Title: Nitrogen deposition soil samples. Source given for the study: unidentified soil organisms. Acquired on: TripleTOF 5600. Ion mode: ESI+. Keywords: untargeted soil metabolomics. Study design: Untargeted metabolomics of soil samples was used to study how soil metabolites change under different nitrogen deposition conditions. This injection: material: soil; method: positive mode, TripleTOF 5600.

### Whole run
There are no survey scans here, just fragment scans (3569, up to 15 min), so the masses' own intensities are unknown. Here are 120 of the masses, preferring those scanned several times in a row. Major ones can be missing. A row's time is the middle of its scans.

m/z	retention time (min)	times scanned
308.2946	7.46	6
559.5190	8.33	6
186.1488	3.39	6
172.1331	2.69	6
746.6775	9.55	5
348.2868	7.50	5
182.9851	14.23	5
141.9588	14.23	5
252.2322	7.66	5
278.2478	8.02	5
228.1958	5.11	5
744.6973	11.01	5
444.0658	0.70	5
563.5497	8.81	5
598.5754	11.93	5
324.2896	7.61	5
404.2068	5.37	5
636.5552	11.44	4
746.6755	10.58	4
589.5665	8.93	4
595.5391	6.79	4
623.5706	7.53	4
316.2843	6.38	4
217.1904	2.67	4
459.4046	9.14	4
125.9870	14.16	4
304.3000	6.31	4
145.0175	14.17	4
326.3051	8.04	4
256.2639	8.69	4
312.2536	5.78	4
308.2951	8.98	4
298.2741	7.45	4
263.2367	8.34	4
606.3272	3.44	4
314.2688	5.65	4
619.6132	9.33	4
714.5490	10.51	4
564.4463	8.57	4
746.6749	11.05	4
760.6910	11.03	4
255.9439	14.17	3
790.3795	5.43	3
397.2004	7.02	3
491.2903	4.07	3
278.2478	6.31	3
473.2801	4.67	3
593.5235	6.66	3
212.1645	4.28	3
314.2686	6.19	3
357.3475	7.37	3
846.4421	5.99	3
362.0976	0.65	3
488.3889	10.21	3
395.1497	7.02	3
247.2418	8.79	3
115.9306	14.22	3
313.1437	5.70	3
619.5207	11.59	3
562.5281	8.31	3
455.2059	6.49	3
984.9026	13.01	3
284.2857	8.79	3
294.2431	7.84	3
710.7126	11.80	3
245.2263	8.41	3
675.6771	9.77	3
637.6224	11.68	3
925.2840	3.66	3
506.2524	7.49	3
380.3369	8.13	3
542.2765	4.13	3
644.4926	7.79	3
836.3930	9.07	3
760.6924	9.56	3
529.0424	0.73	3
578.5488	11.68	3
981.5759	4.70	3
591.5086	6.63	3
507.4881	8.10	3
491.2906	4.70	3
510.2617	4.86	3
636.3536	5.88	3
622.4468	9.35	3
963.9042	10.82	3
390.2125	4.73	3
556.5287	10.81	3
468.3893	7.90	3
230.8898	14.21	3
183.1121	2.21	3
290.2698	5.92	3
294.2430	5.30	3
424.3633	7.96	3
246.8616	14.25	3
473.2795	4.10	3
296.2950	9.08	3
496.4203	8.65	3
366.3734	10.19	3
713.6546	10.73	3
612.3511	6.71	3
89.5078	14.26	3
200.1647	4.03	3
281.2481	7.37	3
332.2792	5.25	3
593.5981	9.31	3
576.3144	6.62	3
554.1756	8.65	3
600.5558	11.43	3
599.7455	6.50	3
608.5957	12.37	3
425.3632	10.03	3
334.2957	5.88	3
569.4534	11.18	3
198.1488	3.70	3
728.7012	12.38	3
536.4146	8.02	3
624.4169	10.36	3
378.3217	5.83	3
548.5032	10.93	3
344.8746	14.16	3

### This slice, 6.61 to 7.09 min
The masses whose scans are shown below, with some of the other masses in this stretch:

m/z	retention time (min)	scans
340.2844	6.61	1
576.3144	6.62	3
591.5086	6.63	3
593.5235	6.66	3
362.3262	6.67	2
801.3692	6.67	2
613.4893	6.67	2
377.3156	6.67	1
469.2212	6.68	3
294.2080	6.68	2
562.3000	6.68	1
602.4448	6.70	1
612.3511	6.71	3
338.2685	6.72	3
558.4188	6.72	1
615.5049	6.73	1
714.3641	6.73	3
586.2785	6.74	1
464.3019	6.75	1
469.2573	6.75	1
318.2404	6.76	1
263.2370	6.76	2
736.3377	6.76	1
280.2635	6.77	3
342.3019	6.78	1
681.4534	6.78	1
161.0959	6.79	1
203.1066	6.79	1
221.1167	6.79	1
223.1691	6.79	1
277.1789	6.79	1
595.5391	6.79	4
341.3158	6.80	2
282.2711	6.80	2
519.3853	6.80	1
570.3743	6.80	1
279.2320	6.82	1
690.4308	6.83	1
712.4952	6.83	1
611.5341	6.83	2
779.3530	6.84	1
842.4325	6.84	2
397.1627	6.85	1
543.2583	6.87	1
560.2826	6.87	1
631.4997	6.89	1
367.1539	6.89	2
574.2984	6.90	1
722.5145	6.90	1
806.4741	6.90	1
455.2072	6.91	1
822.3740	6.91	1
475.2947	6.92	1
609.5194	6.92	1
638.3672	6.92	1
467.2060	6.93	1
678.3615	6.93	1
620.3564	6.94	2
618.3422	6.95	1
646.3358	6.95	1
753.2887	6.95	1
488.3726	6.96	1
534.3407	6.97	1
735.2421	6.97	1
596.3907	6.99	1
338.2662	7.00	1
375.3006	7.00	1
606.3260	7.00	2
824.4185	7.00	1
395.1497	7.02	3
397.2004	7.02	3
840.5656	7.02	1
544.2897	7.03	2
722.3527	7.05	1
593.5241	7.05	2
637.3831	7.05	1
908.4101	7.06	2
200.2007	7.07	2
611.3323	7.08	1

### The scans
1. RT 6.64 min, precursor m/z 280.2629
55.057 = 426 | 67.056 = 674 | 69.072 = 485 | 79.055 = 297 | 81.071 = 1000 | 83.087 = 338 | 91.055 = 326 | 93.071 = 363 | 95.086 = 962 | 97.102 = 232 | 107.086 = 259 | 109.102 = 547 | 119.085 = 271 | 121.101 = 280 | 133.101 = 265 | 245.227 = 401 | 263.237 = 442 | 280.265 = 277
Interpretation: Composition C18H34NO+; not identified further. Class: Fatty Acyls.
Peak formulas, by exact mass:
- 280.265 precursor
- 263.237 C18H31O+ loss of NH3
- 245.227 C18H29+ loss of H2O + NH3
- 133.101 C10H13+
- 121.101 C9H13+ loss of C9H21NO
- 119.085 C9H11+
- 109.102 C8H13+ loss of C10H21NO
- 107.086 C8H11+ loss of C10H23NO
- 97.102 C7H13+ loss of C11H21NO
- 95.086 C7H11+ loss of C11H23NO
- 93.071 C7H9+ loss of C11H25NO
- 91.055 C7H7+
- 83.087 C6H11+ loss of C12H23NO
- 81.071 C6H9+ loss of C12H25NO
- 79.055 C6H7+
- 67.056 C5H7+

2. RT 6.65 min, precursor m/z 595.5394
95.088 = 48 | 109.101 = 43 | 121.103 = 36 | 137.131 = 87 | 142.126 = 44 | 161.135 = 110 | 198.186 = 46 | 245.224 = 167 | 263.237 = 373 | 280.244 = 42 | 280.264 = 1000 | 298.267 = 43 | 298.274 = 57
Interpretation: Best ion formula, uncertain: C36H71N2O4+.
Peak formulas, by exact mass:
- 298.274 C18H36NO2+
- 280.264 C18H34NO+
- 263.237 C18H31O+
- 198.186 C12H24NO+
- 137.131 C10H17+
- 109.101 C8H13+

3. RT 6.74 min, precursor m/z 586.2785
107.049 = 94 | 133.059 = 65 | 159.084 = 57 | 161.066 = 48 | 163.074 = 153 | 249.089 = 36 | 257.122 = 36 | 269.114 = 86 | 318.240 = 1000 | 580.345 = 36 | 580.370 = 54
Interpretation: Best ion formula, uncertain: C35H40NO7+. A better scan would help confirm this.
Peak formulas, by exact mass:
- 318.240 C20H32NO2+
- 269.114 C17H17O3+
- 163.074 C10H11O2+
- 107.049 C7H7O+

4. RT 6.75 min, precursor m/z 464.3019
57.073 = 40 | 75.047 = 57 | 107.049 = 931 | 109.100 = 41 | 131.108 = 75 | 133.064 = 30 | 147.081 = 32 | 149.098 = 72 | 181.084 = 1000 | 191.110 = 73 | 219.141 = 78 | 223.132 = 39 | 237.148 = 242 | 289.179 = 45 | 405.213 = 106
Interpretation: Composition C26H42NO6+; not identified further.
Peak formulas, by exact mass:
- 289.179 C18H25O3+ loss of C8H17NO3
- 237.148 C14H21O3+
- 181.084 C10H13O3+
- 149.098 C10H13O+
- 109.100 C8H13+
- 107.049 C7H7O+

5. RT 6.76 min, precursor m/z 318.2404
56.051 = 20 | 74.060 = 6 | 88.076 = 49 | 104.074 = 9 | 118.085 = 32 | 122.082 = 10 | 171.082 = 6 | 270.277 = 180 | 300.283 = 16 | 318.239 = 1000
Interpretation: Composition C18H33NNaO2+; not identified further. Another ion of the same compound would help confirm this.

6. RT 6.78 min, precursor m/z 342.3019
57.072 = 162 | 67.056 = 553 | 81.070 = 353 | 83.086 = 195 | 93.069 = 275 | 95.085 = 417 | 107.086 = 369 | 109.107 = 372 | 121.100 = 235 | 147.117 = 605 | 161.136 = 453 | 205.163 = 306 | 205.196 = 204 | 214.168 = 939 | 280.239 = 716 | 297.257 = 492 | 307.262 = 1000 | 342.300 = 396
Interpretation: Best ion formula, uncertain: C20H40NO3+.
Peak formulas, by exact mass:
- 342.300 precursor
- 307.262 C20H35O2+ loss of H2O + NH3
- 147.117 C11H15+
- 121.100 C9H13+
- 107.086 C8H11+
- 95.085 C7H11+
- 93.069 C7H9+
- 83.086 C6H11+
- 81.070 C6H9+
- 67.056 C5H7+

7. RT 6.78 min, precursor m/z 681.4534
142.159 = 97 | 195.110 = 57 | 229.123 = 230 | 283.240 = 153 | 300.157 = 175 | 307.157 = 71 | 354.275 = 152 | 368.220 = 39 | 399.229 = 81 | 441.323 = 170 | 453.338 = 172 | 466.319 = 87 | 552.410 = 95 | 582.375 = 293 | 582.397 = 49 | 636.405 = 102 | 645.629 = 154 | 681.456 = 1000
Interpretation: Precursor loses C5H7NO3 to 552.410. Fragments with one fitting formula: 142.159 C9H20N+.

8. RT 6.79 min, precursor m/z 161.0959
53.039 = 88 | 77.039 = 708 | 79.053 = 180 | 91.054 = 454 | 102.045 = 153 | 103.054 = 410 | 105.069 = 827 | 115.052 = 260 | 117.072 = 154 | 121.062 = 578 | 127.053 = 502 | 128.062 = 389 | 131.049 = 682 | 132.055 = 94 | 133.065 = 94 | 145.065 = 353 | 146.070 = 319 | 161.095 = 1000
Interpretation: Composition C11H13O+; not identified further.
Peak formulas, by exact mass:
- 161.095 precursor
- 145.065 C10H9O+ loss of CH4
- 133.065 C9H9O+ loss of C2H4
- 131.049 C9H7O+ loss of C2H6
- 127.053 C10H7+
- 105.069 C8H9+ loss of C3H4O
- 103.054 C8H7+ loss of C3H6O
- 91.054 C7H7+ loss of C4H6O
- 79.053 C6H7+ loss of C5H6O
- 77.039 C6H5+ loss of C5H8O
- 53.039 C4H5+ loss of C7H8O

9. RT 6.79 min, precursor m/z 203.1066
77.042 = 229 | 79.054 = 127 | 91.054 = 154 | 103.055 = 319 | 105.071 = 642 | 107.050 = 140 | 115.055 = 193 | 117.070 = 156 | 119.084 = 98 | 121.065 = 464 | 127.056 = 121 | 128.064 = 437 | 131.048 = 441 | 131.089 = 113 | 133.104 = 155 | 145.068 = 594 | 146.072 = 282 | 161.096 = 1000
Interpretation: Composition C13H15O2+; not identified further.
Peak formulas, by exact mass:
- 161.096 C11H13O+ loss of C2H2O
- 131.048 C9H7O+ loss of C4H8O
- 121.065 C8H9O+ loss of C5H6O
- 119.084 C9H11+ loss of C4H4O2
- 117.070 C9H9+ loss of C4H6O2
- 115.055 C9H7+ loss of C4H8O2
- 107.050 C7H7O+ loss of C6H8O
- 105.071 C8H9+ loss of C5H6O2
- 103.055 C8H7+ loss of C5H8O2
- 91.054 C7H7+ loss of C6H8O2
- 79.054 C6H7+ loss of C7H8O2

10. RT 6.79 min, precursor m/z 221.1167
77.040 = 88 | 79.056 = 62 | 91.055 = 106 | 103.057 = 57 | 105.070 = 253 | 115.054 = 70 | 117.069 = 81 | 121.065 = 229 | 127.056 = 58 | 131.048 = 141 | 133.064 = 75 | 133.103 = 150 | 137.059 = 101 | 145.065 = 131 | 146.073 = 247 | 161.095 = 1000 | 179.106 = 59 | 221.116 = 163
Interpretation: C13H17O3+; most likely C13H16O3 as [M+H]+. No structure assigned.
Peak formulas, by exact mass:
- 221.116 precursor
- 179.106 C11H15O2+ loss of C2H2O
- 161.095 C11H13O+ loss of C2H4O2
- 145.065 C10H9O+ loss of C3H8O2
- 137.059 C8H9O2+ loss of C5H8O
- 133.064 C9H9O+ loss of C4H8O2
- 131.048 C9H7O+ loss of C4H10O2
- 127.056 C10H7+
- 121.065 C8H9O+ loss of C5H8O2
- 117.069 C9H9+ loss of C4H8O3
- 115.054 C9H7+ loss of C4H10O3
- 105.070 C8H9+ loss of C5H8O3
- 91.055 C7H7+ loss of C6H10O3
- 79.056 C6H7+ loss of C7H10O3

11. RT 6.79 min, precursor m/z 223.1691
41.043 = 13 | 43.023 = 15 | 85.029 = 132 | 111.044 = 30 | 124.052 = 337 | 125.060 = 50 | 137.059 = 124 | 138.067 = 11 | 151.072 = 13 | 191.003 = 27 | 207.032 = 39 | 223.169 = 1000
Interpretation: C14H23O2+; most likely C14H22O2 as [M+H]+. No structure assigned.
Peak formulas, by exact mass:
- 223.169 precursor
- 137.059 C8H9O2+ loss of C6H14
- 125.060 C7H9O2+ loss of C7H14
- 111.044 C6H7O2+ loss of C8H16
- 85.029 C4H5O2+ loss of C10H18

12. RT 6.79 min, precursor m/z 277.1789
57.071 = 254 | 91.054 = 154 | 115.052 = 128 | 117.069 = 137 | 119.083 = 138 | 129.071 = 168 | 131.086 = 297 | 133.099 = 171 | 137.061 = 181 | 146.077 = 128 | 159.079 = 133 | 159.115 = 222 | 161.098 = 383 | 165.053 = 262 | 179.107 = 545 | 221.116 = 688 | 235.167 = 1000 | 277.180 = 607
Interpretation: Composition C17H25O3+; not identified further. A better scan would help confirm this.
Peak formulas, by exact mass:
- 277.180 precursor
- 235.167 C15H23O2+ loss of C2H2O
- 221.116 C13H17O3+ loss of C4H8
- 179.107 C11H15O2+ loss of C6H10O
- 165.053 C9H9O3+ loss of C8H16
- 159.115 C12H15+ loss of C5H10O3
- 159.079 C11H11O+ loss of C6H14O2
- 137.061 C8H9O2+ loss of C9H16O
- 131.086 C10H11+ loss of C7H14O3
- 129.071 C10H9+ loss of C7H16O3
- 117.069 C9H9+ loss of C8H16O3
- 115.052 C9H7+ loss of C8H18O3
- 91.054 C7H7+ loss of C10H18O3
- 57.071 C4H9+

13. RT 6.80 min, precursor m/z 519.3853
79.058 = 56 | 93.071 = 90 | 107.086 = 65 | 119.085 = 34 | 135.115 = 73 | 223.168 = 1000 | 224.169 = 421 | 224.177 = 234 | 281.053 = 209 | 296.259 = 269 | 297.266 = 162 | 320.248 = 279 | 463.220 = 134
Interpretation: Fragments with one fitting formula: 107.086 C8H11+, 93.071 C7H9+.

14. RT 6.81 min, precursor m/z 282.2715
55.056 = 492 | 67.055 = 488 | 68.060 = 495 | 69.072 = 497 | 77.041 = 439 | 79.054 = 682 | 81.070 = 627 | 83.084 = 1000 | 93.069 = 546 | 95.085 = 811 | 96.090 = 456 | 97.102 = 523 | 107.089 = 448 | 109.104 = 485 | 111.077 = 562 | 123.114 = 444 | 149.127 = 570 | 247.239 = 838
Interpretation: Best ion formula, uncertain: C18H34NO+. What was isolated is the M+2 isotope of that ion.

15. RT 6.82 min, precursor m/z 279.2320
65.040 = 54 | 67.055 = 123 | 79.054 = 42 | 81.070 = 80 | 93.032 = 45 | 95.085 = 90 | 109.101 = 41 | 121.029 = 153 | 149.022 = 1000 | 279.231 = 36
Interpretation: Composition C18H31O2+; not identified further. Some main peaks are unassigned, so the spectrum may be mixed.

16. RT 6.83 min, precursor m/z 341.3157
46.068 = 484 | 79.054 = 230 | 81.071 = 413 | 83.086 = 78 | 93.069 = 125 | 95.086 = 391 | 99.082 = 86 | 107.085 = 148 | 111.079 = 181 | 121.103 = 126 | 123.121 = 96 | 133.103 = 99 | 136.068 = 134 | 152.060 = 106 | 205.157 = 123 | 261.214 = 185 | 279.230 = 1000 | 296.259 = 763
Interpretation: Best ion formula, uncertain: C20H41N2O2+.
Peak formulas, by exact mass:
- 296.259 C18H34NO2+ loss of C2H7N
- 121.103 C9H13+
- 111.079 C7H11O+
- 107.085 C8H11+
- 95.086 C7H11+
- 93.069 C7H9+
- 83.086 C6H11+
- 81.071 C6H9+
- 79.054 C6H7+
Possible structures for C20H40N2O2 [M+H]+ (probability):
- CC(C)CCC(CC(=O)NCCCN(C)C)C1CCOC(C)(C)C1 (38%)
- not listed (62%)

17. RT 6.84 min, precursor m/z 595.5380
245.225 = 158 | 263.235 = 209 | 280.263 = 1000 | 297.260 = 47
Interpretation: Best ion formula, uncertain: C36H71N2O4+.
Peak formulas, by exact mass:
- 297.260 C22H33+
- 280.263 C18H34NO+
- 245.225 C18H29+

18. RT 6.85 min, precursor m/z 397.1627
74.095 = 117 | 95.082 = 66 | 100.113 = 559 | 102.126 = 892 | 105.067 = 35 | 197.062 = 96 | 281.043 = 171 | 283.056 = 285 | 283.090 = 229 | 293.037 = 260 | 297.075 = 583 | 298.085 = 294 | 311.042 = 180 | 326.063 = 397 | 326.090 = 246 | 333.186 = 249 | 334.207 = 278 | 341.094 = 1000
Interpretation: Fragments with one fitting formula: 102.126 C6H16N+, 100.113 C6H14N+.

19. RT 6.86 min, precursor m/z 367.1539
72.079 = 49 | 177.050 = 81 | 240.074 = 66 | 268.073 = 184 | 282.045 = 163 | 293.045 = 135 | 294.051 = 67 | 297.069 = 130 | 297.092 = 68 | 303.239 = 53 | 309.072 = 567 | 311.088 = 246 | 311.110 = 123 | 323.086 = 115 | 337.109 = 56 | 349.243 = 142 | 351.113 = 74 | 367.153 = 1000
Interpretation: Composition C22H23O5+; not identified further. A better scan would help confirm this.

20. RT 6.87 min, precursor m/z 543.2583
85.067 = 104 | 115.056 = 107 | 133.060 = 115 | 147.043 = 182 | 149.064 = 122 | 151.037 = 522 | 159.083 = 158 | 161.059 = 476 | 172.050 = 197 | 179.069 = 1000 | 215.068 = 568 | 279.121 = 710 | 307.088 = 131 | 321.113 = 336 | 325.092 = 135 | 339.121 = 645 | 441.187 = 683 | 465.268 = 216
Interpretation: Best ion formula, uncertain: C30H39O9+.
Peak formulas, by exact mass:
- 465.268 C29H37O5+ loss of CH2O4
- 441.187 C25H29O7+ loss of C5H10O2
- 339.121 C20H19O5+
- 325.092 C15H17O8+
- 321.113 C20H17O4+
- 279.121 C15H19O5+
- 215.068 C13H11O3+
- 179.069 C10H11O3+
- 161.059 C10H9O2+
- 151.037 C8H7O3+
- 147.043 C9H7O2+

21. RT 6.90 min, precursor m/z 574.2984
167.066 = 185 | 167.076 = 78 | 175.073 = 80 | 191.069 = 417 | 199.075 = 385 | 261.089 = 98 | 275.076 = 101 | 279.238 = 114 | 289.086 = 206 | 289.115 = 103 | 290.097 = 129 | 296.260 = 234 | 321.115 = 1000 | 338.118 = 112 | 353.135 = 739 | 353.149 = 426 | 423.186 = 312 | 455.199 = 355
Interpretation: Composition C31H44NO9+; not identified further. Class: 2-arylbenzofuran flavonoids.
Peak formulas, by exact mass:
- 353.135 C21H21O5+
- 321.115 C13H21O9+
- 296.260 C18H34NO2+
- 290.097 C22H12N+
- 289.086 C19H13O3+
- 275.076 C11H15O8+
- 261.089 C18H13O2+
- 199.075 C13H11O2+
- 191.069 C11H11O3+
- 175.073 C11H11O2+

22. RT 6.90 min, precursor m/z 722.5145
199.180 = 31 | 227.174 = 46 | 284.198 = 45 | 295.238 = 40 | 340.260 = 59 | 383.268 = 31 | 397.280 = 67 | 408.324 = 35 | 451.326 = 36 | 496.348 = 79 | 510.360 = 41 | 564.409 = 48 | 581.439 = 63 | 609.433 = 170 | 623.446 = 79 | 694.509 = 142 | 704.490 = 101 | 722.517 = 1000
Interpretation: Best ion formula, uncertain: C37H68N7O7+. Class: Carboxylic acids and derivatives.
Peak formulas, by exact mass:
- 722.517 precursor
- 623.446 C32H59N6O6+ loss of C5H9NO
- 295.238 C17H31N2O2+
- 199.180 C11H23N2O+
Possible structures for C37H67N7O7 [M+H]+ (probability):
- [D-Leu7]-ternatin, CCC(C)C1NC(=O)C(CC(C)C)NC(=O)C(C)N(C)C(=O)C(C)N(C)C(=O)C(CC(C)C)NC(=O)C(CC(C)C)N(C)C(=O)C(C)N(C)C1=O (7%)
- CCC(C)C1NC(=O)C(C)NC(=O)C(C(C)CC)NC(=O)C(CC(C)C)NC(=O)C(C(C)C)NC(=O)C(C(C)C)NC(=O)C(CC(C)C)NC1=O (in silico) (5%)
- not listed (88%)

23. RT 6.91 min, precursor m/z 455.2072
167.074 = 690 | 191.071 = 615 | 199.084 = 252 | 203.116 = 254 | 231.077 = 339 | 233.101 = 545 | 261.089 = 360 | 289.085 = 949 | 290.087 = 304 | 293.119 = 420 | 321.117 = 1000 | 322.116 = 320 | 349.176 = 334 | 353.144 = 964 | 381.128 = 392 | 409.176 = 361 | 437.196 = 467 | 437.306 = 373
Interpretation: Best ion formula, uncertain: C26H31O7+. A better scan would help confirm this. Some main peaks are unassigned, so the spectrum may be mixed.

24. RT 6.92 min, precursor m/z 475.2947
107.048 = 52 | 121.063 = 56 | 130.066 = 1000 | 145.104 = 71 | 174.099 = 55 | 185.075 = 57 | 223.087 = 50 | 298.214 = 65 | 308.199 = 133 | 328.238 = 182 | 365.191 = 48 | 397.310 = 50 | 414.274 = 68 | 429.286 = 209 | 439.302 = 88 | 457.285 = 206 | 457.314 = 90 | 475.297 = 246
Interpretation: Precursor loses H2O to 457.285, CH2O2 to 429.286. Fragments with one fitting formula: 130.066 C9H8N+. Possible markers: 130.066 (indole methylene). Tentative formulas, best first: C22H43N4O5S+ 0.23.

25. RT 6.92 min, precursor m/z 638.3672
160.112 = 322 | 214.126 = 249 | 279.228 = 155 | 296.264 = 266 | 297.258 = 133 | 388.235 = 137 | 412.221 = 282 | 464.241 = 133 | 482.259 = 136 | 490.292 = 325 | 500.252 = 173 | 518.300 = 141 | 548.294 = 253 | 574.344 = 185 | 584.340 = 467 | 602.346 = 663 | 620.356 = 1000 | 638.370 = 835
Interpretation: Precursor loses H2O to 620.356, 2 H2O to 602.346.

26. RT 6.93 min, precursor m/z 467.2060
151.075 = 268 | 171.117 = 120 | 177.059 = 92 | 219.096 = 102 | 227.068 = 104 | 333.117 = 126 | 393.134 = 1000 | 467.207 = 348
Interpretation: Tentative formulas, best first: C19H35N2O9S+ 0.08.

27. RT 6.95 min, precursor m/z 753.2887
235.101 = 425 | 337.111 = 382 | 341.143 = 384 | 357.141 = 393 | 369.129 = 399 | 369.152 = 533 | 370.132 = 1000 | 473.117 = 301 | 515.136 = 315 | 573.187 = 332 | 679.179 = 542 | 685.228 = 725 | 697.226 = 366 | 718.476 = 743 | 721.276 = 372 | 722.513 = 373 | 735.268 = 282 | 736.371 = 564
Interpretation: Precursor loses C4H8 to 697.226, C5H8 to 685.228.

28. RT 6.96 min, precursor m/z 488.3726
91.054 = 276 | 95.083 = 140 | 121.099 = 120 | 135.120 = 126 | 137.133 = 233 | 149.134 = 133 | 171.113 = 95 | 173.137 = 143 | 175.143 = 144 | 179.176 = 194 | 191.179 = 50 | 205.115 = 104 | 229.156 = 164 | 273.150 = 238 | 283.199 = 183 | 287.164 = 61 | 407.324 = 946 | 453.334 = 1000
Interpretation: Best ion formula, uncertain: C30H50NO4+.

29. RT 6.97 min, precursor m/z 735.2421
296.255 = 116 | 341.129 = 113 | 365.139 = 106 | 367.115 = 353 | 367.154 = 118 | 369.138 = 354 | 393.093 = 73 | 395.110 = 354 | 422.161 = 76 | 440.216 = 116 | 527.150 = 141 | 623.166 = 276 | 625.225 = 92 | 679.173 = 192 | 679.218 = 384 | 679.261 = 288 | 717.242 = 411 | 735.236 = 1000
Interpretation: Precursor loses C4H8 to 679.173. Tentative formulas, best first: C35H43O17+ 0.13.

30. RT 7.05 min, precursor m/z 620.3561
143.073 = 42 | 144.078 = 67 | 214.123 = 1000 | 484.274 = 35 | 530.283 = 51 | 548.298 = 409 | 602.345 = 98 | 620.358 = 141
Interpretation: Tentative formulas, best first: C37H50NO7+ 0.61; C32H50N3O9+ 0.22. If C37H50NO7+: fragments: 602.345 C37H48NO6+, 548.298 C33H42NO6+, 214.123 C14H16NO+.

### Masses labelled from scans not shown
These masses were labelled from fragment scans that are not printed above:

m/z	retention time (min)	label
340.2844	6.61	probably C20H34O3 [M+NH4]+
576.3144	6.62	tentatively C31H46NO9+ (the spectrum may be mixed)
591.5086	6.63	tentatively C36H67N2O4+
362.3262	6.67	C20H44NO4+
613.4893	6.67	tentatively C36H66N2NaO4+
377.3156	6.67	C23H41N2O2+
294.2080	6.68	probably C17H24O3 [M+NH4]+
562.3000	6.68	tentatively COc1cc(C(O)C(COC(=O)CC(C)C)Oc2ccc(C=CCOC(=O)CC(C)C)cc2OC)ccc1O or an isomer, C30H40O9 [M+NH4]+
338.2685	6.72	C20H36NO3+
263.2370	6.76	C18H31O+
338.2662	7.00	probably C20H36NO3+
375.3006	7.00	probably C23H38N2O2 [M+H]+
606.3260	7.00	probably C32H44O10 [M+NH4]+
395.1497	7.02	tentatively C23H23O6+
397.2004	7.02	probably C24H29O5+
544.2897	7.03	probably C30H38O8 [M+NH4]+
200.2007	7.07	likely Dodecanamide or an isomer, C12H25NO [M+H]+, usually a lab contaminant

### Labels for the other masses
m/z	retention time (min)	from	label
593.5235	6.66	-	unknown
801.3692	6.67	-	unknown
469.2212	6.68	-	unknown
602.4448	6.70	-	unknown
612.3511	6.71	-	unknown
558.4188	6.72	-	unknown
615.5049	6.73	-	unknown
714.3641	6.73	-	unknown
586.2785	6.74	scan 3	tentatively C35H40NO7+
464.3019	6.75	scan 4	C26H42NO6+
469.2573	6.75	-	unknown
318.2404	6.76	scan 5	probably C18H33NNaO2+
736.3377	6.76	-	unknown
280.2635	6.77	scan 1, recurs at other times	C18H34NO+ (perhaps background, or a peak's tail)
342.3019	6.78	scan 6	tentatively C20H40NO3+
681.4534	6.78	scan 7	unknown
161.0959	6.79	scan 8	C11H13O+
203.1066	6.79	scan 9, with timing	probably [M+H-H2O]+ of the molecule that gives 221.1167 (C13H16O3)
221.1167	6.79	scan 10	probably C13H16O3 [M+H]+
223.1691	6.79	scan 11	probably C14H22O2 [M+H]+
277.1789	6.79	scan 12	probably C17H25O3+
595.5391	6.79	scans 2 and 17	tentatively C36H71N2O4+
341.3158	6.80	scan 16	tentatively C20H41N2O2+
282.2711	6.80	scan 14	perhaps an isotope peak of C18H34NO+
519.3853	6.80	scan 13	unknown
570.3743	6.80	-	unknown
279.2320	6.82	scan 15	probably C18H31O2+ (the spectrum may be mixed)
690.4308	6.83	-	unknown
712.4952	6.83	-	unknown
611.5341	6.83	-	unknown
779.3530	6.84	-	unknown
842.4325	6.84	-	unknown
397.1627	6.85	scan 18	unknown
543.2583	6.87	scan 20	tentatively C30H39O9+
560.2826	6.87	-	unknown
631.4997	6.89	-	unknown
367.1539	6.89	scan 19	probably C22H23O5+
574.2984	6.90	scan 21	C31H44NO9+
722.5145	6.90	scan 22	tentatively C37H68N7O7+
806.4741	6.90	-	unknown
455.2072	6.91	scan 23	tentatively C26H31O7+ (the spectrum may be mixed)
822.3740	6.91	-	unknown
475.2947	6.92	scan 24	unknown
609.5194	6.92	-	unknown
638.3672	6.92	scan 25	unknown
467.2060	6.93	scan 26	unknown
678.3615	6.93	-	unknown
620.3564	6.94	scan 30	unknown
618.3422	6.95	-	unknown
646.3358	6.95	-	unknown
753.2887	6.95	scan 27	unknown
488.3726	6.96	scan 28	tentatively C30H50NO4+
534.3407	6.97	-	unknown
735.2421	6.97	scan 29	unknown
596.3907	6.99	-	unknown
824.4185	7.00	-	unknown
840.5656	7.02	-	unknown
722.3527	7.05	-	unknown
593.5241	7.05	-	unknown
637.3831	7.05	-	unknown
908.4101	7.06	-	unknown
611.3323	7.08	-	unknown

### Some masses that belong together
- At 6.79 min, 2 masses probably come from one molecule, C13H16O3: 221.1167 [M+H]+ and 203.1066 [M+H-H2O]+.